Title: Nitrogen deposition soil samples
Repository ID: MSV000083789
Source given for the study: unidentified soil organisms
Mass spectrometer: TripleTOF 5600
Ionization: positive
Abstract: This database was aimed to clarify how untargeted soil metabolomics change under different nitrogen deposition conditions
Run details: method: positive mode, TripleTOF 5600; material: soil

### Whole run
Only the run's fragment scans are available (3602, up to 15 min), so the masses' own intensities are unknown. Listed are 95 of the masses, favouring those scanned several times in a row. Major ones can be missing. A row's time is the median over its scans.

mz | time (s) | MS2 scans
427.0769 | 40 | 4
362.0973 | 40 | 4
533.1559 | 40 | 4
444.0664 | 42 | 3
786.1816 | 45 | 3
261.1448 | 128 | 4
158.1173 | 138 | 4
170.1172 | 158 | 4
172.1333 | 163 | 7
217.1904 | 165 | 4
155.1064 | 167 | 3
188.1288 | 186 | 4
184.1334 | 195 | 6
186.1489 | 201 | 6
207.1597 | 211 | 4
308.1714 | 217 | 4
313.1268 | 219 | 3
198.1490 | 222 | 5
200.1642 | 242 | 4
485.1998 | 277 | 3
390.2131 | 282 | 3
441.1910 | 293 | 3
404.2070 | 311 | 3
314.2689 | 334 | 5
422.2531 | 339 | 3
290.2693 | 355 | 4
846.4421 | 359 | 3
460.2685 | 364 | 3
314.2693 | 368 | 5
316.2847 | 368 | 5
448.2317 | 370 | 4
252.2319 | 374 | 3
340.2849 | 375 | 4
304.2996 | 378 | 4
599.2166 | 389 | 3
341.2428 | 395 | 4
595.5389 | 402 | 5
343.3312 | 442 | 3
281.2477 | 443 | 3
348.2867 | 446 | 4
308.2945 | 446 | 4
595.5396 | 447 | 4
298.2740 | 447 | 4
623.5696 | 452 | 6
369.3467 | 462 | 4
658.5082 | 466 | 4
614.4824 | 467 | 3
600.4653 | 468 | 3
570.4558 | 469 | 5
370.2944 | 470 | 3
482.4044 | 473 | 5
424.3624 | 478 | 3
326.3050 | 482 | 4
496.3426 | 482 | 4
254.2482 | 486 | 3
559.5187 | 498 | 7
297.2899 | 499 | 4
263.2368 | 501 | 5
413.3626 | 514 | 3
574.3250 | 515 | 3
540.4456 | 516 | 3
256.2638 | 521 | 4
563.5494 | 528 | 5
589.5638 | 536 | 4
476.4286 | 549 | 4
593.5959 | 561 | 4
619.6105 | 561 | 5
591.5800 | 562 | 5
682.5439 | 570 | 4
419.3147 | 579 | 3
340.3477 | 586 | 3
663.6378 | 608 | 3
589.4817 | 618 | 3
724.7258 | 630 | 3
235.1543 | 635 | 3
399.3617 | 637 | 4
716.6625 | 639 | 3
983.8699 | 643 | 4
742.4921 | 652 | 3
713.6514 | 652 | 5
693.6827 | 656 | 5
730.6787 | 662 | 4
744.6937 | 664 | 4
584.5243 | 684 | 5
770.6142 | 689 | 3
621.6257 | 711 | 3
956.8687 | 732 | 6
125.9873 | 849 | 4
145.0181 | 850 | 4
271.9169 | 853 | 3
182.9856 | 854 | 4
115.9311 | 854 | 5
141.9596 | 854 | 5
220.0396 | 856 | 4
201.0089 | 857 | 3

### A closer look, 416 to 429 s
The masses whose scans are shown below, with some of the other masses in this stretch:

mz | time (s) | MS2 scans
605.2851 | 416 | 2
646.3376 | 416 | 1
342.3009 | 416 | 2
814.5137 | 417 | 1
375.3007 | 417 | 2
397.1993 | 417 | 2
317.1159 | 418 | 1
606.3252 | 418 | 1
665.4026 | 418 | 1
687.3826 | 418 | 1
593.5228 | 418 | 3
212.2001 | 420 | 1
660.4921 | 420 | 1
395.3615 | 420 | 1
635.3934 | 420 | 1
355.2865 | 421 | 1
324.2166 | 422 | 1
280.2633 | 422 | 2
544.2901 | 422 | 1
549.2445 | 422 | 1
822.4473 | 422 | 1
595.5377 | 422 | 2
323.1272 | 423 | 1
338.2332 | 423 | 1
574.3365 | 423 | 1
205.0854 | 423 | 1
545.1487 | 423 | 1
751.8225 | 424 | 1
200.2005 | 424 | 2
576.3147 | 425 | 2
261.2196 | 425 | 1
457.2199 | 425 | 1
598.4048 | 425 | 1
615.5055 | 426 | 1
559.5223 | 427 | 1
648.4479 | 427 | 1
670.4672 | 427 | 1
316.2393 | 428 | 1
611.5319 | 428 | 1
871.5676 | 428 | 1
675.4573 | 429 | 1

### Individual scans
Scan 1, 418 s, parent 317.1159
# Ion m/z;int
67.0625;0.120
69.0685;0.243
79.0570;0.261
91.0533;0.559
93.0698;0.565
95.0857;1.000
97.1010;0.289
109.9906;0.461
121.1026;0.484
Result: By mass alone: 121.1026 C9H13+, 97.1010 C7H13+, 95.0857 C7H11+, 69.0685 C5H9+. Candidate ion formulas, none certain: C14H22O6P+, score 0.38.

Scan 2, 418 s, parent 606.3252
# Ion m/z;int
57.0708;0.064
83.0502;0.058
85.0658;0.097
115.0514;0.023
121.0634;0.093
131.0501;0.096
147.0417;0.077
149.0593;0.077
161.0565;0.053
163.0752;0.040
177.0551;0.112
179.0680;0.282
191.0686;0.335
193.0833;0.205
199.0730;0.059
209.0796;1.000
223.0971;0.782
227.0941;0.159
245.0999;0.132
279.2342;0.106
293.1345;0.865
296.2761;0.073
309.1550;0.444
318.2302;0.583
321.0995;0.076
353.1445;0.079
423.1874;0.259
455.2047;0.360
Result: The ion is C32H48NO10+. (p = 0.95).
Peak assignments:
57.0708 = C4H9+
83.0502 = C5H7O+
85.0658 = C5H9O+
121.0634 = C8H9O+
131.0501 = C9H7O+
149.0593 = C9H9O2+
163.0752 = C10H11O2+
177.0551 = C10H9O3+
191.0686 = C11H11O3+
209.0796 = C11H13O4+
223.0971 = C12H15O4+
245.0999 = C11H17O6+
279.2342 = C18H31O2+
293.1345 = C23H17+
309.1550 = C13H25O8+
318.2302 = C16H32NO5+
353.1445 = C14H25O10+

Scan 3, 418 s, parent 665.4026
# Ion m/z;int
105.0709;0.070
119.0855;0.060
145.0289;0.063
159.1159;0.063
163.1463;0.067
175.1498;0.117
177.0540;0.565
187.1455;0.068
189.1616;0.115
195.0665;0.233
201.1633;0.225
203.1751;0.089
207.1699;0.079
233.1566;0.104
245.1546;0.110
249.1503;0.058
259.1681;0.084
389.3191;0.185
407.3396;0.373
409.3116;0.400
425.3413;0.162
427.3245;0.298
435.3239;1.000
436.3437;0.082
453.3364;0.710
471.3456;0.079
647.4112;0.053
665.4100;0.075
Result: Likely formula C40H56O8 ([M+H]+, ion C40H57O8+). (p = 0.95). Class: Prenol lipids.
Structure candidates for C40H56O8 [M+H]+, most likely first:
3-O-trans-Feruloyleuscaphic acid, COc1cc(C=CC(=O)OC2C(O)CC3(C)C(CCC4(C)C3CC=C3C5C(C(=O)O)(CCC(C)C5(C)O)CCC34C)C2(C)C)ccc1O, p=0.08
COc1cc(C=CC(=O)OCC2(C)C(O)CCC3(C)C2CCC2(C)C3CC=C3C4C(C(=O)O)(CCC(C)C4(C)O)CCC32C)ccc1O, p=0.04
not listed, p=0.88
Peak assignments:
105.0709 = C8H9+
119.0855 = C9H11+
145.0289 = C9H5O2+
159.1159 = C12H15+
175.1498 = C13H19+
177.0540 = C10H9O3+
195.0665 = C10H11O4+
201.1633 = C15H21+
245.1546 = C16H21O2+
249.1503 = C15H21O3+
259.1681 = C17H23O2+
389.3191 = C29H41+
407.3396 = C22H47O6+
409.3116 = C28H41O2+
425.3413 = C29H45O2+
427.3245 = C28H43O3+
435.3239 = C30H43O2+
453.3364 = C30H45O3+
471.3456 = C30H47O4+
665.4100 = precursor

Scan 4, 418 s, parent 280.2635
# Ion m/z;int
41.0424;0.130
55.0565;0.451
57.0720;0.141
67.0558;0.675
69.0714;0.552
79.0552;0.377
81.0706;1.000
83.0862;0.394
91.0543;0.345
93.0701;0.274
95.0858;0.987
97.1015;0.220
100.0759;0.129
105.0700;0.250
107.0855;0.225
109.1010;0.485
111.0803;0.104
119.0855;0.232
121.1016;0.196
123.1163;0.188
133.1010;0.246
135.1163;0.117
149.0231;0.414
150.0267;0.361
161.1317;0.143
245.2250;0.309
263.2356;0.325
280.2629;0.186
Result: The ion is C18H34NO+. (p = 1.00).
Peak assignments:
67.0558 = C5H7+
69.0714 = C5H9+
79.0552 = C6H7+
81.0706 = C6H9+
83.0862 = C6H11+
91.0543 = C7H7+
93.0701 = C7H9+
95.0858 = C7H11+
97.1015 = C7H13+
100.0759 = C5H10NO+
105.0700 = C8H9+
107.0855 = C8H11+
109.1010 = C8H13+
111.0803 = C7H11O+
119.0855 = C9H11+
121.1016 = C9H13+
123.1163 = C9H15+
133.1010 = C10H13+
135.1163 = C10H15+
245.2250 = C18H29+
263.2356 = C18H31O+
280.2629 = precursor

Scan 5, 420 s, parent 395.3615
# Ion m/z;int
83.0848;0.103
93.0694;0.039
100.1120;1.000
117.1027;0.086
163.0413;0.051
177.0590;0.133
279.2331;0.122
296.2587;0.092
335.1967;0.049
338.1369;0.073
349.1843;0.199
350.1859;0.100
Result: Candidate ion formulas, none certain: C24H47N2O2+, score 0.63. If right, neutral C24H46N2O2, [M+H]+. If C24H47N2O2+: fragments: 296.2587 C18H34NO2+, 279.2331 C18H31O2+, 117.1027 C5H13N2O+, 100.1120 C6H14N+, 83.0848 C6H11+.

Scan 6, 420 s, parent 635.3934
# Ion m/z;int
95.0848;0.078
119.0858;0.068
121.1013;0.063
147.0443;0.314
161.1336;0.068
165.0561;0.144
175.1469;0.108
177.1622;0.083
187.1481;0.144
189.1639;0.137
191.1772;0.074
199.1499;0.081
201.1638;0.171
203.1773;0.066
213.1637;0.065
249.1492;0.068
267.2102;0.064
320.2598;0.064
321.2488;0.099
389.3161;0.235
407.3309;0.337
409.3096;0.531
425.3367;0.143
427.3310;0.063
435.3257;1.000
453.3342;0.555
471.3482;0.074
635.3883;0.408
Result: Likely formula C39H54O7 ([M+H]+, ion C39H55O7+). (p = 0.93). Class: Prenol lipids.
Peak assignments:
95.0848 = C7H11+
119.0858 = C9H11+
121.1013 = C9H13+
147.0443 = C9H7O2+
161.1336 = C12H17+
165.0561 = C9H9O3+
175.1469 = C13H19+
177.1622 = C13H21+
187.1481 = C14H19+
189.1639 = C14H21+
199.1499 = C15H19+
201.1638 = C15H21+
213.1637 = C16H21+
249.1492 = C15H21O3+
267.2102 = C20H27+
407.3309 = C29H43O+
409.3096 = C28H41O2+
435.3257 = C30H43O2+
453.3342 = C30H45O3+
471.3482 = C30H47O4+
635.3883 = precursor

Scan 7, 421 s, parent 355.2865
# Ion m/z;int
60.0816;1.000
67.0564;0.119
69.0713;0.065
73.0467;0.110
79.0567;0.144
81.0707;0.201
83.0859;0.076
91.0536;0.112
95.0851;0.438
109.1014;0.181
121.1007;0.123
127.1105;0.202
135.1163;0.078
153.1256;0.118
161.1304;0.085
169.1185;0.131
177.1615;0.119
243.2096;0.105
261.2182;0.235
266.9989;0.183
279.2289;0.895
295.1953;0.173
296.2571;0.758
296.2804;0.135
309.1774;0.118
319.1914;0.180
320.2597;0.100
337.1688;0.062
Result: Ion formula probably C21H39O4+. This scan alone may not settle the call. Much of the strong signal is not assigned to this ion.

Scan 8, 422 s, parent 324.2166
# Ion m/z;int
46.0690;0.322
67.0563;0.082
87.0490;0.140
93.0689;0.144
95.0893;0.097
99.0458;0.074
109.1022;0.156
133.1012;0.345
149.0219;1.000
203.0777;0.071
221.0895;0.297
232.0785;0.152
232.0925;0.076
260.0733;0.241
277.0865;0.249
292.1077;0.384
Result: The ion is C18H30NO4+.

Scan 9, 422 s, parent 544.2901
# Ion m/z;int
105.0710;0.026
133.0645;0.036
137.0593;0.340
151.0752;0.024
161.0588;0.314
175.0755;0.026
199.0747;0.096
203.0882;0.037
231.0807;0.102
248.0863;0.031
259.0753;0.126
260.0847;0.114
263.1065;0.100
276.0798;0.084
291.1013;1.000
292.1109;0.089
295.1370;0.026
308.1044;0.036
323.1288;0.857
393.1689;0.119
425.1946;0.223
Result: Likely formula C30H38O8 ([M+NH4]+, ion C30H42NO8+). (p = 0.99).
Structure candidates for C30H38O8 [M+NH4]+, most likely first:
COc1cc(C2Oc3c(OC)cc(C=CCOC(=O)CC(C)C)cc3C2COC(=O)CC(C)C)ccc1O, p=0.49
not listed, p=0.51
Peak assignments:
137.0593 = C8H9O2+
161.0588 = C10H9O2+
199.0747 = C13H11O2+
231.0807 = C17H11O+
259.0753 = C18H11O2+
263.1065 = C18H15O2+
291.1013 = C19H15O3+
292.1109 = C22H14N+
323.1288 = C20H19O4+
425.1946 = C25H29O6+

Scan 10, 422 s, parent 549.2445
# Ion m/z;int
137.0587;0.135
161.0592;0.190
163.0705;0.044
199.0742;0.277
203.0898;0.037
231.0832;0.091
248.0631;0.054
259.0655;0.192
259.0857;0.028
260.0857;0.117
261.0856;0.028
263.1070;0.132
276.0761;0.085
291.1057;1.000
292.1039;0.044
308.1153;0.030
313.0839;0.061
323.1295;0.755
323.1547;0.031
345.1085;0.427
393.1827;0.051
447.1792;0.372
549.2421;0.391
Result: Appears at about the same time as scan 9, and the two masses fit one molecule, C30H38O8, as [M+NH4]+ there and [M+Na]+ here. [M+Na]+ of C30H38O8, probably COc1cc(C2Oc3c(OC)cc(C=CCOC(=O)CC(C)C)cc3C2COC(=O)CC(C)C)ccc1O. (p = 0.73).
Structure candidates for C30H38O8 [M+Na]+, most likely first:
COc1cc(C2Oc3c(OC)cc(C=CCOC(=O)CC(C)C)cc3C2COC(=O)CC(C)C)ccc1O, p=0.73
not listed, p=0.27
Peak assignments:
161.0592 = C10H9O2+
231.0832 = C8H16NaO6+
313.0839 = C19H14NaO3+
323.1295 = C20H19O4+
345.1085 = C20H18NaO4+
393.1827 = C28H25O2+
549.2421 = precursor

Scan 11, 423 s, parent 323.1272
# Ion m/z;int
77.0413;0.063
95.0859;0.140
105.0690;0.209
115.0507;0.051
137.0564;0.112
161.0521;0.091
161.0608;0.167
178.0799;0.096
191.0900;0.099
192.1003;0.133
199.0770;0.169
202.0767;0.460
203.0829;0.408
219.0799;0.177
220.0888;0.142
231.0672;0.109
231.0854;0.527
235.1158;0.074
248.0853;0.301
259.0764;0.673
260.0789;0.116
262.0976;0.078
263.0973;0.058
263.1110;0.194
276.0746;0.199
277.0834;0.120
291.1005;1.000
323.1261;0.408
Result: The ion is C20H19O4+. (p = 1.00).
Peak assignments:
95.0859 = C7H11+
105.0690 = C8H9+
161.0608 = C10H9O2+
199.0770 = C13H11O2+
219.0799 = C16H11O+
231.0672 = C13H11O4+
259.0764 = C18H11O2+
277.0834 = C18H13O3+
291.1005 = C19H15O3+
323.1261 = precursor

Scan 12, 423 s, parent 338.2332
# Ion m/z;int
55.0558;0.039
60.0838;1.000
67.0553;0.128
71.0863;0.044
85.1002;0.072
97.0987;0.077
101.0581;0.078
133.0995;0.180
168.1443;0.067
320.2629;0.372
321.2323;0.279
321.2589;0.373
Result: By mass alone: 85.1002 C6H13+, 67.0553 C5H7+.

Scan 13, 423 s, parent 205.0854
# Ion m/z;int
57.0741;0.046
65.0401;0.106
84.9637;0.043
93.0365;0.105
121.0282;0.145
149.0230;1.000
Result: The ion is C12H13O3+. (p = 1.00). Class: Benzene and substituted derivatives.
Peak assignments:
65.0401 = C5H5+
121.0282 = C7H5O2+
149.0230 = C8H5O3+

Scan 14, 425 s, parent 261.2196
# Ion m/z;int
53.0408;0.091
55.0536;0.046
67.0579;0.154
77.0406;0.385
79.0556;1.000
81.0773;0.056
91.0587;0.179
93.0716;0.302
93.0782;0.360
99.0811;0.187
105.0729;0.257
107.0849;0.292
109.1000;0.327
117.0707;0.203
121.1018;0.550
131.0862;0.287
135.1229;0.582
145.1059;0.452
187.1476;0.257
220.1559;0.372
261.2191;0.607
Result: By mass alone: 131.0862 C10H11+, 121.1018 C9H13+, 117.0707 C9H9+.

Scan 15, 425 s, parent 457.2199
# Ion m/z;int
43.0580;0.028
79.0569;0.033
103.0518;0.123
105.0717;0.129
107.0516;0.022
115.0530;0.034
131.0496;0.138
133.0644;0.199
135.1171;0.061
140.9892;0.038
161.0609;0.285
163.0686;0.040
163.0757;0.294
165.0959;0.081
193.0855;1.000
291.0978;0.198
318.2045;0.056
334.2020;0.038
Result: Ion formula probably C26H33O7+. (p = 0.83).
Peak assignments:
131.0496 = C9H7O+
133.0644 = C9H9O+
135.1171 = C10H15+
161.0609 = C10H9O2+
163.0757 = C10H11O2+
193.0855 = C11H13O3+

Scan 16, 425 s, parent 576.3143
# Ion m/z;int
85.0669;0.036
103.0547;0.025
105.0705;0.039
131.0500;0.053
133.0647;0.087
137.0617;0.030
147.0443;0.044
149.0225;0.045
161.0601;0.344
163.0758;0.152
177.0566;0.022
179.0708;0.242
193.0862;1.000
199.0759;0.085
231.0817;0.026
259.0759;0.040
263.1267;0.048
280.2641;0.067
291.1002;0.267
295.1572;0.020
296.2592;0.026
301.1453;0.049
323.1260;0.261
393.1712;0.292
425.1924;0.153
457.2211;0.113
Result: Likely formula C31H42O9 ([M+NH4]+, ion C31H46NO9+). (p = 0.99).
Structure candidates for C31H42O9 [M+NH4]+, most likely first:
COc1cc(C(OC)C(COC(=O)CC(C)C)Oc2ccc(C=CCOC(=O)CC(C)C)cc2OC)ccc1O, p=0.13
not listed, p=0.87
Peak assignments:
131.0500 = C9H7O+
133.0647 = C9H9O+
147.0443 = C9H7O2+
149.0225 = C8H5O3+
161.0601 = C10H9O2+
163.0758 = C10H11O2+
179.0708 = C10H11O3+
193.0862 = C11H13O3+
199.0759 = C13H11O2+
263.1267 = C15H19O4+
280.2641 = C18H34NO+
291.1002 = C19H15O3+
301.1453 = C18H21O4+
457.2211 = C26H33O7+

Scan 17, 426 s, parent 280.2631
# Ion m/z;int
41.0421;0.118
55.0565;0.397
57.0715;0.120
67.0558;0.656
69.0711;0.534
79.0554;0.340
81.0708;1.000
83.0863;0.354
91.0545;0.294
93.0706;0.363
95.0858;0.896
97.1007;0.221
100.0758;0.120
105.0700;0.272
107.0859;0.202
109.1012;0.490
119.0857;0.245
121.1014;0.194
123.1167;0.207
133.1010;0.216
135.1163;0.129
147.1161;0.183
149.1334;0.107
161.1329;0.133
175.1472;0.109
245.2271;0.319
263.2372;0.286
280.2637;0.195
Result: The ion is C18H34NO+. (p = 1.00).
Peak assignments:
67.0558 = C5H7+
69.0711 = C5H9+
79.0554 = C6H7+
81.0708 = C6H9+
83.0863 = C6H11+
91.0545 = C7H7+
93.0706 = C7H9+
95.0858 = C7H11+
97.1007 = C7H13+
100.0758 = C5H10NO+
105.0700 = C8H9+
107.0859 = C8H11+
109.1012 = C8H13+
119.0857 = C9H11+
121.1014 = C9H13+
123.1167 = C9H15+
133.1010 = C10H13+
135.1163 = C10H15+
147.1161 = C11H15+
149.1334 = C11H17+
245.2271 = C18H29+
263.2372 = C18H31O+
280.2637 = precursor

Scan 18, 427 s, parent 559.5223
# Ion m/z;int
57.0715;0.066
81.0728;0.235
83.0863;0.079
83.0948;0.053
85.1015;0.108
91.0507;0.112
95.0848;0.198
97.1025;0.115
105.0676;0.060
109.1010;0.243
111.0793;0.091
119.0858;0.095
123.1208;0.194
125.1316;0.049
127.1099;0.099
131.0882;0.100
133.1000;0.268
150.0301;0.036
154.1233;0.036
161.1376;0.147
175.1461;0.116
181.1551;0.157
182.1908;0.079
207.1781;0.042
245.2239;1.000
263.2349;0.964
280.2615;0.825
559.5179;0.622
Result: The ion is C36H67N2O2+. (p = 0.99). Class: Fatty Acyls.
Peak assignments:
57.0715 = C4H9+
83.0863 = C6H11+
85.1015 = C6H13+
91.0507 = C2H7N2O2+
95.0848 = C7H11+
97.1025 = C7H13+
109.1010 = C8H13+
111.0793 = C7H11O+
119.0858 = C9H11+
125.1316 = C9H17+
133.1000 = C10H13+
182.1908 = C12H24N+
245.2239 = C13H29N2O2+
263.2349 = C18H31O+
280.2615 = C18H34NO+
559.5179 = precursor

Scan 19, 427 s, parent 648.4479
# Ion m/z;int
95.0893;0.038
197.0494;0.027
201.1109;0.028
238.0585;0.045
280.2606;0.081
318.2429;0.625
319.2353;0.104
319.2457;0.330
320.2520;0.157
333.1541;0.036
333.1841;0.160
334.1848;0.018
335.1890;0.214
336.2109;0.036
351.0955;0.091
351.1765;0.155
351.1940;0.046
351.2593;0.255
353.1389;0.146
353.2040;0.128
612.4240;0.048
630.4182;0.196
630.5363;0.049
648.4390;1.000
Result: Candidate ion formulas, none certain: C37H62NO8+, score 0.36.

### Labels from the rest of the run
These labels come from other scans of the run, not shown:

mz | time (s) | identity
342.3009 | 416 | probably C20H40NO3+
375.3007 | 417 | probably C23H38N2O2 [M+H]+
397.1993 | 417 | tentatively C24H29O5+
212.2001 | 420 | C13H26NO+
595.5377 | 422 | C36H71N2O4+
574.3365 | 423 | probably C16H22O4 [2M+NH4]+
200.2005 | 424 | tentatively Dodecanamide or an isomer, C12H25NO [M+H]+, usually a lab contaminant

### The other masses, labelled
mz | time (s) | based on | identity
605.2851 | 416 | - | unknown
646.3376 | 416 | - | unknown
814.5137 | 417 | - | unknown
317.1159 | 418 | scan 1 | unknown
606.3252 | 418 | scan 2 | C32H48NO10+
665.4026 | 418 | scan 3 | probably C40H56O8 [M+H]+
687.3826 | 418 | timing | probably [M+Na]+ of the molecule that gives 665.4026 (C40H56O8)
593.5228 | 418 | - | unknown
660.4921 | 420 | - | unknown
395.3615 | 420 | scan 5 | unknown
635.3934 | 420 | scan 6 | probably C39H54O7 [M+H]+
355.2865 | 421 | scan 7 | tentatively C21H39O4+ (the spectrum may be mixed)
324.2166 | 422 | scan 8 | probably C18H30NO4+
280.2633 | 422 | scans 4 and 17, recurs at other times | C18H34NO+ (perhaps background, or a peak's tail)
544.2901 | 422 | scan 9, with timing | probably [M+NH4]+ of the molecule that gives 549.2445 (C30H38O8)
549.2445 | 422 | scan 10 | likely COc1cc(C2Oc3c(OC)cc(C=CCOC(=O)CC(C)C)cc3C2COC(=O)CC(C)C)ccc1O, C30H38O8 [M+Na]+
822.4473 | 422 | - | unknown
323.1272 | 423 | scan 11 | C20H19O4+
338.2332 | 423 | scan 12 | unknown
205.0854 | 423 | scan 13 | C12H13O3+
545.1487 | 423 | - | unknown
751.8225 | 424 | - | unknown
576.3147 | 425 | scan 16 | probably C31H42O9 [M+NH4]+
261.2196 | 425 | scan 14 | unknown
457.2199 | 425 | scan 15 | tentatively C26H33O7+
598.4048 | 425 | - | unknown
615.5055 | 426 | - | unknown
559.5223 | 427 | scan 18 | C36H67N2O2+
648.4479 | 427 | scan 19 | unknown
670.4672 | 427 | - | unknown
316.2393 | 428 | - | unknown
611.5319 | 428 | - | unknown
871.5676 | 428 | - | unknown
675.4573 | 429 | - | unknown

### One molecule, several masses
- At 418 s, 2 masses probably come from one molecule, C40H56O8: 665.4026 [M+H]+ and 687.3826 [M+Na]+.
- At 422 s, 2 masses probably come from one molecule, likely COc1cc(C2Oc3c(OC)cc(C=CCOC(=O)CC(C)C)cc3C2COC(=O)CC(C)C)ccc1O (C30H38O8): 549.2445 [M+Na]+ and 544.2901 [M+NH4]+.